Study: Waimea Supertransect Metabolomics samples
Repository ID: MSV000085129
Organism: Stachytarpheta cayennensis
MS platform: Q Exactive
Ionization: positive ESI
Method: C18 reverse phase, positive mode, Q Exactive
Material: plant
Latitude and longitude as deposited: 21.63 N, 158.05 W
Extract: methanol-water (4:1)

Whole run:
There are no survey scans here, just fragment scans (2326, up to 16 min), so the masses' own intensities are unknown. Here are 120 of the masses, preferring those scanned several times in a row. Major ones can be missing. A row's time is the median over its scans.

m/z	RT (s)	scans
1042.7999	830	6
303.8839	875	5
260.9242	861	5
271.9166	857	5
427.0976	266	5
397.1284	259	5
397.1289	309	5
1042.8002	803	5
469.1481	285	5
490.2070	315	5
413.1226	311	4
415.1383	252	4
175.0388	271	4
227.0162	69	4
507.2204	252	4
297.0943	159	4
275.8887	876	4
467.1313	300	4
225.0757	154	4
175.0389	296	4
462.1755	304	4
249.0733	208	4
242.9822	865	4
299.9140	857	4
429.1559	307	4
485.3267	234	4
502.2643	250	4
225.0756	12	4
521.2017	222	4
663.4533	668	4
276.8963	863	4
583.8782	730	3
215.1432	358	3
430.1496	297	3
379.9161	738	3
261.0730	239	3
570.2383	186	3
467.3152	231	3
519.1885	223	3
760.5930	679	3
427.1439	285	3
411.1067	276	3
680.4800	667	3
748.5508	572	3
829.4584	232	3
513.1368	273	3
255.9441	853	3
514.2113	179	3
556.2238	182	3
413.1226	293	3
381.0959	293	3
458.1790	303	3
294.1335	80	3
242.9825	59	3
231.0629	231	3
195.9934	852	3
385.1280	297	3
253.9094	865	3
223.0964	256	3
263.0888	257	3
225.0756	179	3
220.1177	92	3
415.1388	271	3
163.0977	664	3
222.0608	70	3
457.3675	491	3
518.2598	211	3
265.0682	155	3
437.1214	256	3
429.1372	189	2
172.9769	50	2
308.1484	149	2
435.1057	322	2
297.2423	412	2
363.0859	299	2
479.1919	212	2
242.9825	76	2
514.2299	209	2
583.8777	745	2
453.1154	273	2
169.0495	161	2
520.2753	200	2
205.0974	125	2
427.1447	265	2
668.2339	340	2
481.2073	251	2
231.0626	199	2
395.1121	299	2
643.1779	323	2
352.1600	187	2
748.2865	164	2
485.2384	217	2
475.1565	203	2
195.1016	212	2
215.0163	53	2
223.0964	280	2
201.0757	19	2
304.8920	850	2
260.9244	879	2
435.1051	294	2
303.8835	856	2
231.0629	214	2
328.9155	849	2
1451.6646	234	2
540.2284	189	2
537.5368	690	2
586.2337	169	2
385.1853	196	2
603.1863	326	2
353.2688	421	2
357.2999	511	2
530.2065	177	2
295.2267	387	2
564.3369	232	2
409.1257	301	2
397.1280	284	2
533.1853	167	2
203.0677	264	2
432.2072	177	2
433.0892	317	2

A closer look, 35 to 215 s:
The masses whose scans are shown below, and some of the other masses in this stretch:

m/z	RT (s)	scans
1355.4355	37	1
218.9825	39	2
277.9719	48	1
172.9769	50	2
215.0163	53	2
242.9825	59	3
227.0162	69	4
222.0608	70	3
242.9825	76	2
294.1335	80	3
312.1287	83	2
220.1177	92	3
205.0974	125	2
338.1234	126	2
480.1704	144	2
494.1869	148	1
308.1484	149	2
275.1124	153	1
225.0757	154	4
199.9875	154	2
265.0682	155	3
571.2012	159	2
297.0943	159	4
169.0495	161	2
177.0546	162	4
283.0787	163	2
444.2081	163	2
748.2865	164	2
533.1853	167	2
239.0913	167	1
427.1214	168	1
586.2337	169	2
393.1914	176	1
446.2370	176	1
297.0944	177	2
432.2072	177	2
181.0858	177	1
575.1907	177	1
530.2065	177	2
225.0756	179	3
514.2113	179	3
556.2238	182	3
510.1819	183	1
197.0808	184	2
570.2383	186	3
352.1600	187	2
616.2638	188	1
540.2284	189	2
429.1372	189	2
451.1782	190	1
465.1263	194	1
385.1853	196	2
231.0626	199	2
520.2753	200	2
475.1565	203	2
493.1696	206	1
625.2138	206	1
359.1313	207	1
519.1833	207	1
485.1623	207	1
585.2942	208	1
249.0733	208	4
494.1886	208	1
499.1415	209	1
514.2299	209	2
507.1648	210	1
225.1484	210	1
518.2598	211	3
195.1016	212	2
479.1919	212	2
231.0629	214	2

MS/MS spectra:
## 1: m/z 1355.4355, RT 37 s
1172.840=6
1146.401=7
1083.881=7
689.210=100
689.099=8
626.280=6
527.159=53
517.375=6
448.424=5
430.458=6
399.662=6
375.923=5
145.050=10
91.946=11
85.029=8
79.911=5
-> Fragments with one fitting formula: 145.050 C6H9O4+, 85.029 C4H5O2+. No confident formula. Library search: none.

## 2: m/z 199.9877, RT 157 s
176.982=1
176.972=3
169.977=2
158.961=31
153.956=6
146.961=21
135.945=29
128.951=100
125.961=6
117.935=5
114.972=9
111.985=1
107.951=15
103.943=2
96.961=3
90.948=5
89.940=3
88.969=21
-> Likely inorganic or metal-containing ion.

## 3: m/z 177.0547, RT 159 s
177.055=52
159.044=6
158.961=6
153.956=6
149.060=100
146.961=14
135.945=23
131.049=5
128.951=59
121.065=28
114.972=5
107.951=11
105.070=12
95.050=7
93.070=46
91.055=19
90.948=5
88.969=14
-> Ion formula probably C10H9O3+.
Peak assignments:
  91.055 C7H7+ loss of C3H2O3
  93.070 C7H9+ loss of C3O3
  95.050 C6H7O+ loss of C4H2O2
  105.070 C8H9+ loss of C2O3
  121.065 C8H9O+ loss of C2O2
  131.049 C9H7O+ loss of CH2O2
  149.060 C9H9O2+ loss of CO
  159.044 C10H7O2+ loss of H2O
  177.055 precursor

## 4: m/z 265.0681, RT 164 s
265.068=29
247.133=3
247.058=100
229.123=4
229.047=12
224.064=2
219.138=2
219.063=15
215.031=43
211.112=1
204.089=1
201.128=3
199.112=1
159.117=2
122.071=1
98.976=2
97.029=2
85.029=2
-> Ion formula probably C11H14NaO6+.
Peak assignments:
  219.063 C10H12NaO4+ loss of CH2O2
  247.058 C11H12NaO5+ loss of H2O
  265.068 precursor
Ranked candidates for C11H14O6 [M+Na]+:
  COC(=O)C1=COC(O)C2C(CO)=CCC12O (in silico), p=11%
  COC(=O)C1=COC(O)=C2C(C)(O)CCC12O, p=6%
  COC(=O)C1=COC(O)C2C(C)=CC(O)C12O, p=6%
  COC(=O)C1=COC(O)C2C1C=CC2(O)CO, p=5%
  none of these, p=72%

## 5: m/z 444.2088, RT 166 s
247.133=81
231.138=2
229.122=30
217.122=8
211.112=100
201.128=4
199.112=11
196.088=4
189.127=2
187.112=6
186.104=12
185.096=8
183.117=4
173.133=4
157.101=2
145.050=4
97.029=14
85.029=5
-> Likely formula C17H30O12 ([M+NH4]+, ion C17H34NO12+). This scan alone may not settle the call.
Peak assignments:
  85.029 C4H5O2+
  97.029 C5H5O2+
  145.050 C6H9O4+
  185.096 C13H13O+
  186.104 C13H14O+•
  187.112 C13H15O+
  199.112 C14H15O+
  201.128 C14H17O+
  211.112 C15H15O+
  217.122 C14H17O2+
  229.122 C15H17O2+
  247.133 C15H19O3+

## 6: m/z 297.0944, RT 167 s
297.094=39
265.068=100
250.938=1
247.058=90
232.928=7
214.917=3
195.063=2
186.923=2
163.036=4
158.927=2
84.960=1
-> Ion formula probably C12H18NaO7+.
Peak assignments:
  265.068 C11H14NaO6+ loss of CH4O
  297.094 precursor

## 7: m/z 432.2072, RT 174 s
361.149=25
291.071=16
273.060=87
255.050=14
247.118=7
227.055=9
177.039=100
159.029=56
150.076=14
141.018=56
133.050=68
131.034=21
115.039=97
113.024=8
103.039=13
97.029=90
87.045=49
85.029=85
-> Likely formula C16H30O12 ([M+NH4]+, ion C16H34NO12+).
Peak assignments:
  85.029 C4H5O2+
  87.045 C4H7O2+
  97.029 C5H5O2+
  103.039 C4H7O3+
  113.024 C5H5O3+
  115.039 C5H7O3+
  131.034 C5H7O4+
  133.050 C5H9O4+
  141.018 C6H5O4+
  150.076 C5H12NO4+
  159.029 C6H7O5+
  177.039 C6H9O6+
  227.055 C10H11O6+
  361.149 C16H25O9+

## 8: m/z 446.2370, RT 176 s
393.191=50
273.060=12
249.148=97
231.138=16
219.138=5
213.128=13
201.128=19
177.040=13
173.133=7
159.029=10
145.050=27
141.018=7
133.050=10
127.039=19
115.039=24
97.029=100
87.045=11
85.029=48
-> Ion formula probably C21H36NO9+.
Peak assignments:
  85.029 C4H5O2+
  87.045 C4H7O2+
  97.029 C5H5O2+
  115.039 C5H7O3+
  127.039 C6H7O3+
  133.050 C5H9O4+
  141.018 C6H5O4+
  145.050 C6H9O4+
  159.029 C6H7O5+
  173.133 C13H17+
  177.040 C6H9O6+
  201.128 C14H17O+
  213.128 C15H17O+
  219.138 C14H19O2+
  231.138 C15H19O2+
  249.148 C15H21O3+ loss of C6H15NO6
  273.060 C11H13O8+ loss of C10H23NO
  393.191 C21H29O7+ loss of 2 H2O + NH3

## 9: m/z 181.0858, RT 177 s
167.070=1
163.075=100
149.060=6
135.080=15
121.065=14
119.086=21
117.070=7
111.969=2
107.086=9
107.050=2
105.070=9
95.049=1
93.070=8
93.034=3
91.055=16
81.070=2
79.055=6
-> Level 3: related to the [M+H]+ ion of Loliolide, CC1(C)CC(O)CC2(C)OC(=O)C=C12, with -CH4 (-16.0313 Da). Likely C10H12O3, observed as [M+H]+. The formula is firmer than the structure.
Peak assignments:
  79.055 C6H7+ loss of C4H6O3
  81.070 C6H9+ loss of C4H4O3
  91.055 C7H7+ loss of C3H6O3
  93.034 C6H5O+ loss of C4H8O2
  93.070 C7H9+ loss of C3H4O3
  95.049 C6H7O+ loss of C4H6O2
  105.070 C8H9+ loss of C2H4O3
  107.050 C7H7O+ loss of C3H6O2
  107.086 C8H11+ loss of C2H2O3
  117.070 C9H9+ loss of CH2O2 + H2O
  119.086 C9H11+ loss of CH2O3
  121.065 C8H9O+ loss of C2H4O2
  135.080 C9H11O+ loss of CH2O2
  163.075 C10H11O2+ loss of H2O

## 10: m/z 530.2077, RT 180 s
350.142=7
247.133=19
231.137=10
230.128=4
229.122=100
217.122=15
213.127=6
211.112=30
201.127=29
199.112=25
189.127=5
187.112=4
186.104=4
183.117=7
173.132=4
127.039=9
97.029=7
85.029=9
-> Ion formula probably C24H36NO10S+. This scan alone may not settle the call.
Peak assignments:
  85.029 C4H5O2+
  97.029 C5H5O2+
  127.039 C6H7O3+
  173.132 C13H17+
  183.117 C14H15+
  187.112 C13H15O+
  189.127 C13H17O+
  199.112 C14H15O+
  201.127 C14H17O+
  211.112 C15H15O+
  213.127 C15H17O+
  217.122 C14H17O2+
  229.122 C15H17O2+
  247.133 C15H19O3+
  350.142 C18H24NO4S+ loss of C6H12O6

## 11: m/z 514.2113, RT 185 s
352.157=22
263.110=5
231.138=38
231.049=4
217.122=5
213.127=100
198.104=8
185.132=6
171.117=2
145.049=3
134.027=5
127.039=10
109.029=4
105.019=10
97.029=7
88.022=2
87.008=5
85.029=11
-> Likely formula C24H35NO9S ([M+H]+, ion C24H36NO9S+). This scan alone may not settle the call.
Peak assignments:
  85.029 C4H5O2+
  87.008 C3H3O3+
  97.029 C5H5O2+
  105.019 C3H5O4+
  127.039 C6H7O3+
  134.027 C4H8NO2S+
  185.132 C14H17+
  213.127 C15H17O+
  217.122 C14H17O2+
  231.138 C15H19O2+
  263.110 C15H19O2S+
  352.157 C18H26NO4S+ loss of C6H10O5

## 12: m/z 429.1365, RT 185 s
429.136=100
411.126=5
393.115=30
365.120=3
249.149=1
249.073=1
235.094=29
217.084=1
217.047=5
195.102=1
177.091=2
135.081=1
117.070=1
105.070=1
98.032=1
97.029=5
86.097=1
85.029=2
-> Likely formula C17H26O11 ([M+Na]+, ion C17H26NaO11+). This scan alone may not settle the call.
Peak assignments:
  85.029 C4H5O2+
  97.029 C5H5O2+
  177.091 C11H13O2+
  217.047 C10H10NaO4+
  217.084 C11H14NaO3+
  235.094 C11H16NaO4+ loss of C6H10O7
  249.073 C11H14NaO5+ loss of C6H12O6
  249.149 C15H21O3+ loss of C2H5NaO8
  411.126 C17H24NaO10+ loss of H2O
  429.136 precursor

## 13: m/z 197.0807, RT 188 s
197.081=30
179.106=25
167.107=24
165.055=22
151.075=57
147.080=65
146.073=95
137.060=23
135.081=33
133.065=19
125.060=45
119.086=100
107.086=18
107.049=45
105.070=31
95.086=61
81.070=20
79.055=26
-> Likely formula C10H12O4 ([M+H]+, ion C10H13O4+).
Peak assignments:
  79.055 C6H7+ loss of C4H6O4
  81.070 C6H9+ loss of C4H4O4
  95.086 C7H11+ loss of C3H2O4
  105.070 C8H9+ loss of C2H4O4
  107.049 C7H7O+ loss of C3H6O3
  107.086 C8H11+ loss of C2H2O4
  119.086 C9H11+ loss of CH2O4
  125.060 C7H9O2+ loss of C3H4O2
  133.065 C9H9O+ loss of CH2O2 + H2O
  135.081 C9H11O+ loss of CH2O3
  137.060 C8H9O2+ loss of C2H4O2
  151.075 C9H11O2+ loss of CH2O2
  165.055 C9H9O3+ loss of CH4O
  197.081 precursor

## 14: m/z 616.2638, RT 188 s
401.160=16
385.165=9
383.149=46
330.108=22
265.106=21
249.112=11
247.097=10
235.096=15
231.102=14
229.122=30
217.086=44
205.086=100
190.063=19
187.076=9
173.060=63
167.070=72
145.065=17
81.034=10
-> Fragments with one fitting formula: 81.034 C5H5O+. No confident formula. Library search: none.

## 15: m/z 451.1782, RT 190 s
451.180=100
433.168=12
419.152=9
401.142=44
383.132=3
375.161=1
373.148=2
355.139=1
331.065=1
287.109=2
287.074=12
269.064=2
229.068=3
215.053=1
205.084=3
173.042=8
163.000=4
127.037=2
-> Precursor loses H2O to 433.168, CH4O to 419.152. Tentative formulas, best first: C17H32NaO12+ 0.85. The first would be C17H32O12 as [M+Na]+. Under C17H32NaO12+: assigned product ions: 433.168 C17H30NaO11+, 419.152 C16H28NaO11+, 287.074 C10H16NaO8+, 229.068 C8H14NaO6+, 173.042 C5H10NaO5+, 127.037 C4H8NaO3+. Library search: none.

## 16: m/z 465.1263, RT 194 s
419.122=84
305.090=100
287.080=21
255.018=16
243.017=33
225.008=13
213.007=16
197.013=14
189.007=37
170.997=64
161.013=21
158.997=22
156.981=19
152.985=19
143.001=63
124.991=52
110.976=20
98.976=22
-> Likely metal adduct ion.

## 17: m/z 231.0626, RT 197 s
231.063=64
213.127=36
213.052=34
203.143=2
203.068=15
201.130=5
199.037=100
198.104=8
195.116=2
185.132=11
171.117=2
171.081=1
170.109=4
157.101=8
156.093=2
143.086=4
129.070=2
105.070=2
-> Likely formula C11H12O4 ([M+Na]+, ion C11H12NaO4+). This scan alone may not settle the call.
Peak assignments:
  199.037 C10H8NaO3+ loss of CH4O
  203.068 C10H12NaO3+ loss of CO
  213.052 C11H10NaO3+ loss of H2O
  231.063 precursor

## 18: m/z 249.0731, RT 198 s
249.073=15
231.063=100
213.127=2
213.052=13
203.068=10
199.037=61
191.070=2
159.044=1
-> [M+Na]+ of C11H14O5; best candidate, uncertain: Genipin, COC(=O)C1=COC(O)C2C(CO)=CCC12.
Peak assignments:
  203.068 C10H12NaO3+ loss of CH2O2
  231.063 C11H12NaO4+ loss of H2O
  249.073 precursor
Ranked candidates for C11H14O5 [M+Na]+:
  Genipin, COC(=O)C1=COC(O)C2C(CO)=CCC12, p=58%
  COC(=O)C1=C2CCC(C)=C2C(O)OC1O, p=7%
  none of these, p=35%

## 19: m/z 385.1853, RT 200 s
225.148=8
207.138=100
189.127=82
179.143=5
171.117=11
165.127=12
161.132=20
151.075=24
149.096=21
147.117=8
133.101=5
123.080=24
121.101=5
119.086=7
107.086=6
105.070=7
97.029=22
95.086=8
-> Likely formula C19H28O8 ([M+H]+, ion C19H29O8+).
Peak assignments:
  95.086 C7H11+
  97.029 C5H5O2+
  105.070 C8H9+
  107.086 C8H11+
  119.086 C9H11+
  121.101 C9H13+
  123.080 C8H11O+
  133.101 C10H13+
  147.117 C11H15+
  149.096 C10H13O+
  151.075 C9H11O2+
  161.132 C12H17+
  165.127 C11H17O+
  171.117 C13H15+
  179.143 C12H19O+
  189.127 C13H17O+ loss of C6H12O7
  207.138 C13H19O2+ loss of C6H10O6
  225.148 C13H21O3+ loss of C6H8O5

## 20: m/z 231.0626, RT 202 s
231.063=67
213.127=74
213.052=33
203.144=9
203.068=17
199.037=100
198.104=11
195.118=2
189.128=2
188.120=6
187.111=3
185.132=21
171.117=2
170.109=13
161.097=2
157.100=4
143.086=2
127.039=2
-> Likely formula C11H12O4 ([M+Na]+, ion C11H12NaO4+).
Peak assignments:
  199.037 C10H8NaO3+ loss of CH4O
  203.068 C10H12NaO3+ loss of CO
  213.052 C11H10NaO3+ loss of H2O
  231.063 precursor

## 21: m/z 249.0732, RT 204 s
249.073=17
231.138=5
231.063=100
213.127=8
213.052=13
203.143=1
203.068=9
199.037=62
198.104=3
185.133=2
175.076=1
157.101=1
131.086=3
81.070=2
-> [M+Na]+ of C11H14O5; best candidate, uncertain: Genipin, COC(=O)C1=COC(O)C2C(CO)=CCC12.
Peak assignments:
  203.068 C10H12NaO3+ loss of CH2O2
  231.063 C11H12NaO4+ loss of H2O
  249.073 precursor
Ranked candidates for C11H14O5 [M+Na]+:
  Genipin, COC(=O)C1=COC(O)C2C(CO)=CCC12, p=58%
  COC(=O)C1=C2CCC(C)=C2C(O)OC1O, p=7%
  none of these, p=35%

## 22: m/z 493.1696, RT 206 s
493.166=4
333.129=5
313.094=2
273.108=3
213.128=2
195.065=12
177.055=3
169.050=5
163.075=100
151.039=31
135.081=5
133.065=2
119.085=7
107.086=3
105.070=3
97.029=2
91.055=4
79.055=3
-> Ion formula probably C24H29O11+.
Peak assignments:
  91.055 C7H7+
  119.085 C9H11+
  135.081 C9H11O+
  151.039 C8H7O3+
  163.075 C10H11O2+
  169.050 C8H9O4+
  195.065 C10H11O4+
  493.166 precursor

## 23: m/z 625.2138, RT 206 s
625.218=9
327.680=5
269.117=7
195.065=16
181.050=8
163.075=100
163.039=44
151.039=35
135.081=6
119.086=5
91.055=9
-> Ion formula probably C29H37O15+. This ion alone may not settle the call.
Peak assignments:
  91.055 C7H7+
  119.086 C9H11+
  135.081 C9H11O+
  151.039 C8H7O3+
  163.039 C9H7O3+
  163.075 C10H11O2+
  181.050 C9H9O4+
  195.065 C10H11O4+
  269.117 C17H17O3+
  625.218 precursor

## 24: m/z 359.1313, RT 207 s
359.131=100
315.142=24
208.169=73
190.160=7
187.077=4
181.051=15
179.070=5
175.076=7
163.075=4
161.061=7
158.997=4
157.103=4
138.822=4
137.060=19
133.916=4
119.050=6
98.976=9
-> Composition C14H24NaO9+; not identified further. This ion alone may not settle the call.

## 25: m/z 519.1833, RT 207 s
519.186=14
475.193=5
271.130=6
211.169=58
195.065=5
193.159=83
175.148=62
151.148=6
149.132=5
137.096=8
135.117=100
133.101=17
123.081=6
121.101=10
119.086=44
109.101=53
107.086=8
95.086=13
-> Likely formula C24H32O11 ([M+Na]+, ion C24H32NaO11+). This scan alone may not settle the call.
Peak assignments:
  95.086 C7H11+
  107.086 C8H11+
  109.101 C8H13+
  119.086 C9H11+
  121.101 C9H13+
  123.081 C8H11O+
  133.101 C10H13+
  135.117 C10H15+
  137.096 C9H13O+
  149.132 C11H17+
  151.148 C11H19+
  175.148 C13H19+
  193.159 C13H21O+
  195.065 C10H11O4+
  211.169 C13H23O2+
  475.193 C23H32NaO9+ loss of CO2
  519.186 precursor

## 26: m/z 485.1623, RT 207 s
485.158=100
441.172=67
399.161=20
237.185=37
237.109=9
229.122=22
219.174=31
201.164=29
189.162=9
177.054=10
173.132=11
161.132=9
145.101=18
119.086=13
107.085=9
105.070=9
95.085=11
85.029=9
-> Precursor loses CO2 to 441.172. Fragments with one fitting formula: 119.086 C9H11+, 107.085 C8H11+, 105.070 C8H9+, 95.085 C7H11+, 85.029 C4H5O2+. No confident formula. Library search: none.

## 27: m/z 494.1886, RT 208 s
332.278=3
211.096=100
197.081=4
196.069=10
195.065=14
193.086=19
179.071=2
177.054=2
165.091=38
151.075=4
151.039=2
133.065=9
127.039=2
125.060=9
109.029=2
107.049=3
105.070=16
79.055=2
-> Likely formula C20H28O13 ([M+NH4]+, ion C20H32NO13+).
Peak assignments:
  105.070 C8H9+
  125.060 C7H9O2+
  133.065 C9H9O+
  165.091 C10H13O2+
  193.086 C11H13O3+
  195.065 C10H11O4+
  211.096 C11H15O4+

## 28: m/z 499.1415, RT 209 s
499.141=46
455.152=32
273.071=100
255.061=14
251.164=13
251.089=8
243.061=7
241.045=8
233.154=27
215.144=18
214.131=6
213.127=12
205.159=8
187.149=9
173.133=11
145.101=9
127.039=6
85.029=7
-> Composition C20H28NaO13+; not identified further. This scan alone may not settle the call.

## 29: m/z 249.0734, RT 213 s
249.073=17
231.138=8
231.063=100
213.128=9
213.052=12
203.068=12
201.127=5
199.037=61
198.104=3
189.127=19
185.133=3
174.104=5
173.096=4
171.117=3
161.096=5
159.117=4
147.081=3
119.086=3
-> [M+Na]+ of C11H14O5; best candidate, uncertain: Genipin, COC(=O)C1=COC(O)C2C(CO)=CCC12.
Peak assignments:
  203.068 C10H12NaO3+ loss of CH2O2
  231.063 C11H12NaO4+ loss of H2O
  249.073 precursor
Ranked candidates for C11H14O5 [M+Na]+:
  Genipin, COC(=O)C1=COC(O)C2C(CO)=CCC12, p=59%
  COC(=O)C1=C2CCC(C)=C2C(O)OC1O, p=5%
  none of these, p=36%

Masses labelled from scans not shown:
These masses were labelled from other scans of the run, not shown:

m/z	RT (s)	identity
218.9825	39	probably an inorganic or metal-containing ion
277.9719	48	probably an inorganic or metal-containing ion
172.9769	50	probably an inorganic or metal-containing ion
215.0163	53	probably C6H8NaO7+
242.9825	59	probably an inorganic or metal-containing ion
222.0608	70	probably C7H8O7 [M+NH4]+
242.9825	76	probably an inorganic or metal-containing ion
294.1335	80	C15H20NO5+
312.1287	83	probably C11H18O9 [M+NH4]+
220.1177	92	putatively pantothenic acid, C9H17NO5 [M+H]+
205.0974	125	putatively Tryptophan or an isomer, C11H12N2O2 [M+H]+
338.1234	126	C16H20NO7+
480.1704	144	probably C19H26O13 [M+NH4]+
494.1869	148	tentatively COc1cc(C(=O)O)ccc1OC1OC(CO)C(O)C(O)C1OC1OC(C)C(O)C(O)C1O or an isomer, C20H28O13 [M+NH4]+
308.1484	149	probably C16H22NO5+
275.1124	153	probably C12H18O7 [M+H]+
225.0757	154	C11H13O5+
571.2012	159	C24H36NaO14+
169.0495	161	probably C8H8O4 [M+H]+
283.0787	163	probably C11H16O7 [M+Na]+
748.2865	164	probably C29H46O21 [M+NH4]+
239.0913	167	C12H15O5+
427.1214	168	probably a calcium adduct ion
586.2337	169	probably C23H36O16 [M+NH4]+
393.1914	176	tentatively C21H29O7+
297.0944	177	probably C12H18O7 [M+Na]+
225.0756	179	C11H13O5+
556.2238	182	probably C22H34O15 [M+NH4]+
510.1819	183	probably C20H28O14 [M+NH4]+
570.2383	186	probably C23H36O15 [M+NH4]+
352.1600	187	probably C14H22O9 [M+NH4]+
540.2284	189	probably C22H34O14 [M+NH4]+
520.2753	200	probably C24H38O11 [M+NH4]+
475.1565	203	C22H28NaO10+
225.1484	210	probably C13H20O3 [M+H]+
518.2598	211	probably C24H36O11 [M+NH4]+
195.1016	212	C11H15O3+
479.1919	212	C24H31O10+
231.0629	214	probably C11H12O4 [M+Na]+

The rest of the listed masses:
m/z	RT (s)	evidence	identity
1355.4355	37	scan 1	not assigned
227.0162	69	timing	probably [M+Na]+ of the molecule that gives 222.0608 (C7H8O7)
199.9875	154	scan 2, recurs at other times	probably an inorganic or metal-containing ion (perhaps background, or a peak's tail)
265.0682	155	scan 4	tentatively C11H14NaO6+
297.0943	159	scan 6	tentatively C12H18NaO7+
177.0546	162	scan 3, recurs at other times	tentatively C10H9O3+ (perhaps background, or a peak's tail)
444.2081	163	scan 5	probably C17H30O12 [M+NH4]+
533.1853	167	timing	probably [M+H-2H2O]+ of the molecule that gives 586.2337 (C23H36O16)
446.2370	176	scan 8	tentatively C21H36NO9+
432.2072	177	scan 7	probably C16H30O12 [M+NH4]+
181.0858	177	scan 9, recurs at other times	probably C10H12O3 [M+H]+ (perhaps background, or a peak's tail)
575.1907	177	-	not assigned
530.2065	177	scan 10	tentatively C24H36NO10S+
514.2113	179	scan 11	probably C24H35NO9S [M+H]+
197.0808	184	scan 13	probably C10H12O4 [M+H]+
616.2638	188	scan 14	not assigned
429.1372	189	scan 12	probably C17H26O11 [M+Na]+
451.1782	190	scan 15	not assigned
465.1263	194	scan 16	probably a metal adduct ion
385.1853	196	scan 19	probably C19H28O8 [M+H]+
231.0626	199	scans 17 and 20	probably C11H12O4 [M+Na]+
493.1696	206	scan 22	tentatively C24H29O11+
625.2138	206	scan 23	tentatively C29H37O15+
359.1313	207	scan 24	probably C14H24NaO9+
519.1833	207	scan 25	probably C24H32O11 [M+Na]+
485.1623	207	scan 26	not assigned
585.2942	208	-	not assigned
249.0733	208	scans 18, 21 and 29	tentatively Genipin, C11H14O5 [M+Na]+
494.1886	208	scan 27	probably C20H28O13 [M+NH4]+
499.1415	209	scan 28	probably C20H28NaO13+
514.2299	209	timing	probably [M+NH4]+ of the molecule that gives 519.1833 (C24H32O11)
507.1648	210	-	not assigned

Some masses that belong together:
- At 70 s, 2 masses probably come from one molecule, C7H8O7: 222.0608 [M+NH4]+ and 227.0162 [M+Na]+.
- At 169 s, 2 masses probably come from one molecule, C23H36O16: 586.2337 [M+NH4]+ and 533.1853 [M+H-2H2O]+.
- At 207 s, 2 masses probably come from one molecule, C24H32O11: 519.1833 [M+Na]+ and 514.2299 [M+NH4]+.